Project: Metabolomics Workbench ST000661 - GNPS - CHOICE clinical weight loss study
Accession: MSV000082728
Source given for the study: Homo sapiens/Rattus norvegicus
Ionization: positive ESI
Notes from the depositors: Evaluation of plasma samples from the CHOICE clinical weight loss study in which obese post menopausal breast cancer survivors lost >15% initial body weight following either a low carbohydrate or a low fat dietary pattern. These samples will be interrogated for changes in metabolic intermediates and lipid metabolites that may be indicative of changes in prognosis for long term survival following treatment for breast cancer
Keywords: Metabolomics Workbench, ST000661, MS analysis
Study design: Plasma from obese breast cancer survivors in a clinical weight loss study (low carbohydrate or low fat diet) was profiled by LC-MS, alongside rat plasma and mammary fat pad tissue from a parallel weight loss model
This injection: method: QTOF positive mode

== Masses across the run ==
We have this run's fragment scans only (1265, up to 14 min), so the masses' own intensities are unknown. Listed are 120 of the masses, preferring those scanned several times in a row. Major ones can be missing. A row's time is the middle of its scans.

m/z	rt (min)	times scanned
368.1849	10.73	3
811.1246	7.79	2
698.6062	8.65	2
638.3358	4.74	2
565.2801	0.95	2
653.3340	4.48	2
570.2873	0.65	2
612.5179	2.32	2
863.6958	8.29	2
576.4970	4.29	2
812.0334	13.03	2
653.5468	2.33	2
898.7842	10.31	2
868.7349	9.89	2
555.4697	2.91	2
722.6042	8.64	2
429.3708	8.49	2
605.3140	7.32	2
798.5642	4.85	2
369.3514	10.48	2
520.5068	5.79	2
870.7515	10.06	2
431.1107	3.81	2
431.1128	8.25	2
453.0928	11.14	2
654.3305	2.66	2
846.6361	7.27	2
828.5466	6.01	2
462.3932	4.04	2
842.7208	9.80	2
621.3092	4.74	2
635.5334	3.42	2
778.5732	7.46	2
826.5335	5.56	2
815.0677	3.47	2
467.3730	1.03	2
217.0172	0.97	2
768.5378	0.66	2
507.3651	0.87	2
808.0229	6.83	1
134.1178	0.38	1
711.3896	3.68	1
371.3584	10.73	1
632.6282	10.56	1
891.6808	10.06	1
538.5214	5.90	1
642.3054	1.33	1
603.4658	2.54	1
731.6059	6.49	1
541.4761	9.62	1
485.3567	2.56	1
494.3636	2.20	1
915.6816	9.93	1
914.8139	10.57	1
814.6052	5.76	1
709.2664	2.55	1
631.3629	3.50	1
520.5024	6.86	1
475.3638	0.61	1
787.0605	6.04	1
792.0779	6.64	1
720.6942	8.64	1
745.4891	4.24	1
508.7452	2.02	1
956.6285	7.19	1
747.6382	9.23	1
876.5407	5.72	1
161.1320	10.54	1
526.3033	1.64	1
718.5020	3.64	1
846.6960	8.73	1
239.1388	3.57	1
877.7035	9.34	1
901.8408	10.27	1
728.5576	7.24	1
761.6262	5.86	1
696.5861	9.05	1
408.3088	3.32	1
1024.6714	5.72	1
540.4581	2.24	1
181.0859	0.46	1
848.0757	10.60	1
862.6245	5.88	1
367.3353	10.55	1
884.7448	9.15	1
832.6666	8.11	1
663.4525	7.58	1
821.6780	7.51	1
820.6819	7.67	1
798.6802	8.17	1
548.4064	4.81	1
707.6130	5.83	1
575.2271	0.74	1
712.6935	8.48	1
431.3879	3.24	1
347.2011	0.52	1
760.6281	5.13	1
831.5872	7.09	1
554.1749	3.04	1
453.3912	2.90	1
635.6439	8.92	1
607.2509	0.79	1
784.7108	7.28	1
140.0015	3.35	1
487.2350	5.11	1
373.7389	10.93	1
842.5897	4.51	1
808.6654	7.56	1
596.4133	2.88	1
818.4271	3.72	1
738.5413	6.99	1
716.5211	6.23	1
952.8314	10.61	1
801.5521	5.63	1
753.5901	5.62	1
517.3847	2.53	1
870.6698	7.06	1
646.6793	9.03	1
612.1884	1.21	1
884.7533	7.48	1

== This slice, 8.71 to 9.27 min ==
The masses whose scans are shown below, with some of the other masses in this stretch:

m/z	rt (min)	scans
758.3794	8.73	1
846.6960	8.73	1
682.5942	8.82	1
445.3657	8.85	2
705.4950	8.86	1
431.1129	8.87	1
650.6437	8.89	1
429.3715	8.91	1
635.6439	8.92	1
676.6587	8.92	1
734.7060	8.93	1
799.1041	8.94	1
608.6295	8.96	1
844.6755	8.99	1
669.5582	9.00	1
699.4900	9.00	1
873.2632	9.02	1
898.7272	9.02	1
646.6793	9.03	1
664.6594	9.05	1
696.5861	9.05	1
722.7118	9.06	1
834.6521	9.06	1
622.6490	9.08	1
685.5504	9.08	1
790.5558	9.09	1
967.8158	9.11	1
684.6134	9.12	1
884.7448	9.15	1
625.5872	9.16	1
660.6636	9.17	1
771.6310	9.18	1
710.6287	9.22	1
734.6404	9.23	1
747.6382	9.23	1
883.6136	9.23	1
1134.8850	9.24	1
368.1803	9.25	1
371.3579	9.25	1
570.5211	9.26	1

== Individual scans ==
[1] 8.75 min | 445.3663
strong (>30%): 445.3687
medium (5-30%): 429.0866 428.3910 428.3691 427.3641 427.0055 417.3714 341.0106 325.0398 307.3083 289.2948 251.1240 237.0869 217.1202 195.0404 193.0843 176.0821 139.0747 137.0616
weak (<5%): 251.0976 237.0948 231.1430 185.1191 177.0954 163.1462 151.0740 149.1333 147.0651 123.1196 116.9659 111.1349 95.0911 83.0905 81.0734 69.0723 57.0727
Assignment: Tentative composition C29H49O3+.

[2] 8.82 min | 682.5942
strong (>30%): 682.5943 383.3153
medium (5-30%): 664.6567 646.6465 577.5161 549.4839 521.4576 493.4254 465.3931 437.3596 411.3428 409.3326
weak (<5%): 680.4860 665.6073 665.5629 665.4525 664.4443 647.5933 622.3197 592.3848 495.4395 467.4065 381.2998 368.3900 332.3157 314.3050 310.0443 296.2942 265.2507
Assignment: [M+NH4]+ of TG 38:1, C41H76O6 (rule-based lipid annotation).
Peaks: m/z 682.5943 precursor | m/z 577.5161 C37H69O4+ | m/z 521.4576 C33H61O4+ | m/z 495.4395 C31H59O4+ | m/z 493.4254 C31H57O4+ | m/z 465.3931 C29H53O4+ | m/z 409.3326 C25H45O4+ | m/z 383.3153 C23H43O4+ | m/z 381.2998 C23H41O4+ | m/z 368.3900 C24H50NO+ | m/z 332.3157 C19H42NO3+ | m/z 314.3050 C19H40NO2+ | m/z 296.2942 C19H38NO+

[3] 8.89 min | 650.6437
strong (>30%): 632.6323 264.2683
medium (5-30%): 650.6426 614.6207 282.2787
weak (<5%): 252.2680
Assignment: Lipid: Cer 18:1;O2/24:0 (C42H83NO3, [M+H]+). Double-bond positions are not determined.
Peaks: m/z 650.6426 precursor | m/z 632.6323 C42H82NO2+ | m/z 614.6207 C42H80NO+ | m/z 282.2787 C18H36NO+ | m/z 264.2683 C18H34N+ | m/z 252.2680 C17H34N+

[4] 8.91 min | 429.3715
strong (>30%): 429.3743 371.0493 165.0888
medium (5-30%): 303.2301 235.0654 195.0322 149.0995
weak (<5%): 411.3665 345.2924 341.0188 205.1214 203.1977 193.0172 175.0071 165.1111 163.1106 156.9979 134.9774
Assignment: Ion formula C29H49O2+; adduct and structure open. This scan alone may not settle the call.

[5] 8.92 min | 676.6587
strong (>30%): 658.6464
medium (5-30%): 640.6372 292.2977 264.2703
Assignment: Tentatively the lipid Cer 44:2;O2 (C44H85NO3, [M+H]+). (p = 0.98).
Peaks: m/z 658.6464 C44H84NO2+ | m/z 640.6372 C44H82NO+ | m/z 264.2703 C18H34N+

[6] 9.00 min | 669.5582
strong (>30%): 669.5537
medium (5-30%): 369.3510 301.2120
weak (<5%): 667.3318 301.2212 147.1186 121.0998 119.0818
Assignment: Likely the lipid CE 18:3 (C45H74O2, [M+Na]+). (p = 0.72).
Peaks: m/z 669.5537 precursor | m/z 301.2120 C18H30NaO2+

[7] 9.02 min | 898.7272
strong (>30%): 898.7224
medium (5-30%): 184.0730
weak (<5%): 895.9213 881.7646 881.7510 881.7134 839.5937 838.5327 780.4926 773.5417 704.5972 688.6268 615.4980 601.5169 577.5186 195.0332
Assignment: Level 3: PC 44:2 | C52H100NO8P | [M+H]+.
Peaks: m/z 898.7224 precursor | m/z 704.5972 C40H83NO6P+ | m/z 688.6268 C44H82NO4+ | m/z 601.5169 C39H69O4+ | m/z 577.5186 C37H69O4+ | m/z 184.0730 C5H15NO4P+

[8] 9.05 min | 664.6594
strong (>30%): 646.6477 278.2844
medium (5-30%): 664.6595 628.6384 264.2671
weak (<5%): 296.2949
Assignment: C43H86NO3+; most likely C43H85NO3 as [M+H]+. No structure assigned. (p = 0.99). Class: Sphingolipids.
Peaks: m/z 664.6595 precursor | m/z 646.6477 C43H84NO2+ | m/z 628.6384 C43H82NO+ | m/z 296.2949 C19H38NO+ | m/z 278.2844 C19H36N+ | m/z 264.2671 C18H34N+

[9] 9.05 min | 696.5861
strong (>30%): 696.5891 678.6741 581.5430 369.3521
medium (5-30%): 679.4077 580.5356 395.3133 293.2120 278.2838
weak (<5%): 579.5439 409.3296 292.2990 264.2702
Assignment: Tentative composition C45H78NO4+. This scan alone may not settle the call.

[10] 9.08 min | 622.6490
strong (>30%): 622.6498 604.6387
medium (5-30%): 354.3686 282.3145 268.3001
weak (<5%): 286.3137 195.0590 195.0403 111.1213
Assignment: C41H84NO2+; most likely C41H83NO2 as [M+H]+. No structure assigned. (p = 0.97). Class: Fatty Acyls.
Possible structures for C41H83NO2 [M+H]+ (probability): CCCCCCCCCCCCCCCCCCCCCCC(=O)NC(C)C(O)CCCCCCCCCCCCCCC (in silico), p=0.19 | something else, p=0.81
Peaks: m/z 622.6498 precursor | m/z 604.6387 C41H82NO+ | m/z 282.3145 C19H40N+ | m/z 268.3001 C18H38N+

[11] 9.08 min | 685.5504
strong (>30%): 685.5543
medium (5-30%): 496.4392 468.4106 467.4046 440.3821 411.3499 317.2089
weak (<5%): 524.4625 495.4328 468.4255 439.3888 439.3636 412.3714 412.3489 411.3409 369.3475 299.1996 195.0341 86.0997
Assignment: Tentative composition C45H74NaO3+. Another ion of the same compound would help confirm this.

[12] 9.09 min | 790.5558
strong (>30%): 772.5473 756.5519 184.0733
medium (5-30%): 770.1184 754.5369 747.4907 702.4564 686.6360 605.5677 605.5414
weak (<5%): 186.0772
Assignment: Tentative composition C42H81NO10P+. (p = 0.69).
Peaks: m/z 772.5473 C42H79NO9P+ | m/z 754.5369 C42H77NO8P+ | m/z 184.0733 C5H15NO4P+

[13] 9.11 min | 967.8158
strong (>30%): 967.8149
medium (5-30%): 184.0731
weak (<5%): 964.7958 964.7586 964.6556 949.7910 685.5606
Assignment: C57H112N2O7P+; most likely C57H111N2O7P as [M+H]+. No structure assigned. (p = 0.75).
Peaks: m/z 967.8149 precursor | m/z 685.5606 C39H78N2O5P+ | m/z 184.0731 C5H15NO4P+

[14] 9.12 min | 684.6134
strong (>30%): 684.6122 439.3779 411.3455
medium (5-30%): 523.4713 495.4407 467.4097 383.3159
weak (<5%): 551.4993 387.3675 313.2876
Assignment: triacylglycerol; TG 38:0; C41H78O6; [M+NH4]+. Only the total of carbons and double bonds is known.
Peaks: m/z 684.6122 precursor | m/z 523.4713 C33H63O4+ | m/z 495.4407 C31H59O4+ | m/z 467.4097 C29H55O4+ | m/z 439.3779 C27H51O4+ | m/z 411.3455 C25H47O4+ | m/z 383.3159 C23H43O4+ | m/z 313.2876 C23H37+

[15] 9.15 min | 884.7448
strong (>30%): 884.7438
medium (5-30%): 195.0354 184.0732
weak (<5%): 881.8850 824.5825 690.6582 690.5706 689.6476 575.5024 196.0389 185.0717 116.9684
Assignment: Lipid: PC O-44:2 (C52H102NO7P, [M+H]+). Sum composition; the individual chains are not resolved.
Peaks: m/z 884.7438 precursor | m/z 689.6476 C45H85O4+ | m/z 575.5024 C37H67O4+ | m/z 184.0732 C5H15NO4P+

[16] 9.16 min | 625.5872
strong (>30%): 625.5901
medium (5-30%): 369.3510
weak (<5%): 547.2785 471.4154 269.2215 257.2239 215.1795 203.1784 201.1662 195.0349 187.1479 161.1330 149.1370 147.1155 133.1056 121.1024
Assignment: Tentatively Cholesteryl palmitate, CCCCCCCCCCCCCCCC(=O)OC1CCC2(C)C(=CCC3C2CCC2(C)C(C(C)CCCC(C)C)CCC32)C1 or a related isomer (C43H76O2, [M+H]+). (p = 0.58).
Possible structures for C43H76O2 [M+H]+ (probability): Cholesteryl palmitate, CCCCCCCCCCCCCCCC(=O)OC1CCC2(C)C(=CCC3C2CCC2(C)C(C(C)CCCC(C)C)CCC32)C1, p=0.34 | something else, p=0.66
Peaks: m/z 625.5901 precursor | m/z 369.3510 C27H45+ | m/z 215.1795 C16H23+ | m/z 203.1784 C15H23+ | m/z 187.1479 C14H19+ | m/z 161.1330 C12H17+ | m/z 121.1024 C9H13+

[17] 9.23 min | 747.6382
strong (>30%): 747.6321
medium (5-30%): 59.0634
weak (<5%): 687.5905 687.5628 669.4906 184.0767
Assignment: Tentative composition C42H88N2O6P+. This scan alone may not settle the call.

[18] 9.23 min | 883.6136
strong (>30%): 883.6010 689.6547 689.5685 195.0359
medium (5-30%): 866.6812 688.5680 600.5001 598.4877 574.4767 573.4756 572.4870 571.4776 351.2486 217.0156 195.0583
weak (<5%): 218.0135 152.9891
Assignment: Tentative composition C55H88KO6+. Another ion of the same compound would help confirm this.

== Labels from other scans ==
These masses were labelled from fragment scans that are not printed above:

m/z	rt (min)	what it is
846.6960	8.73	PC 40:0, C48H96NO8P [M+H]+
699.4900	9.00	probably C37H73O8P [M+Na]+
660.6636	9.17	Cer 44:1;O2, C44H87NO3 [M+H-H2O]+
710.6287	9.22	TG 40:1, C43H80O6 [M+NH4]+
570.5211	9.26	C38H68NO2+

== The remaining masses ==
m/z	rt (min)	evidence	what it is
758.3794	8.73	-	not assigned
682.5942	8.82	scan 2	TG 38:1, C41H76O6 [M+NH4]+
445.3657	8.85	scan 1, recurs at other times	tentatively C29H49O3+ (perhaps background, or a peak's tail)
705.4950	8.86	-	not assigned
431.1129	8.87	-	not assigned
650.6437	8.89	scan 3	Cer 18:1;O2/24:0, C42H83NO3 [M+H]+
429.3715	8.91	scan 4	probably C29H49O2+
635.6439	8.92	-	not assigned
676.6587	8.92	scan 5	tentatively Cer 44:2;O2, C44H85NO3 [M+H]+
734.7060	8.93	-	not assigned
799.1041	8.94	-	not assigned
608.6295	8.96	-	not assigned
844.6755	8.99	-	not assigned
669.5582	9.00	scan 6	likely CE 18:3, C45H74O2 [M+Na]+
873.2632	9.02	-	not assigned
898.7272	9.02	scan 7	PC 44:2, C52H100NO8P [M+H]+
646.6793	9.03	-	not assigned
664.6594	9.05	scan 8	probably C43H85NO3 [M+H]+
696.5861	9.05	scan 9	tentatively C45H78NO4+
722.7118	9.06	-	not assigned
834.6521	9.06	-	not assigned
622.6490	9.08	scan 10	probably C41H83NO2 [M+H]+
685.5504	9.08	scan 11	tentatively C45H74NaO3+
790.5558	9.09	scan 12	tentatively C42H81NO10P+
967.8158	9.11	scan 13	probably C57H111N2O7P [M+H]+
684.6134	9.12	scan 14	TG 38:0, C41H78O6 [M+NH4]+
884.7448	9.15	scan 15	PC O-44:2, C52H102NO7P [M+H]+
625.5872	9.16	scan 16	tentatively Cholesteryl palmitate or an isomer, C43H76O2 [M+H]+
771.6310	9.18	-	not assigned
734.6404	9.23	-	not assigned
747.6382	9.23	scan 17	tentatively C42H88N2O6P+
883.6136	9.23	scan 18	tentatively C55H88KO6+
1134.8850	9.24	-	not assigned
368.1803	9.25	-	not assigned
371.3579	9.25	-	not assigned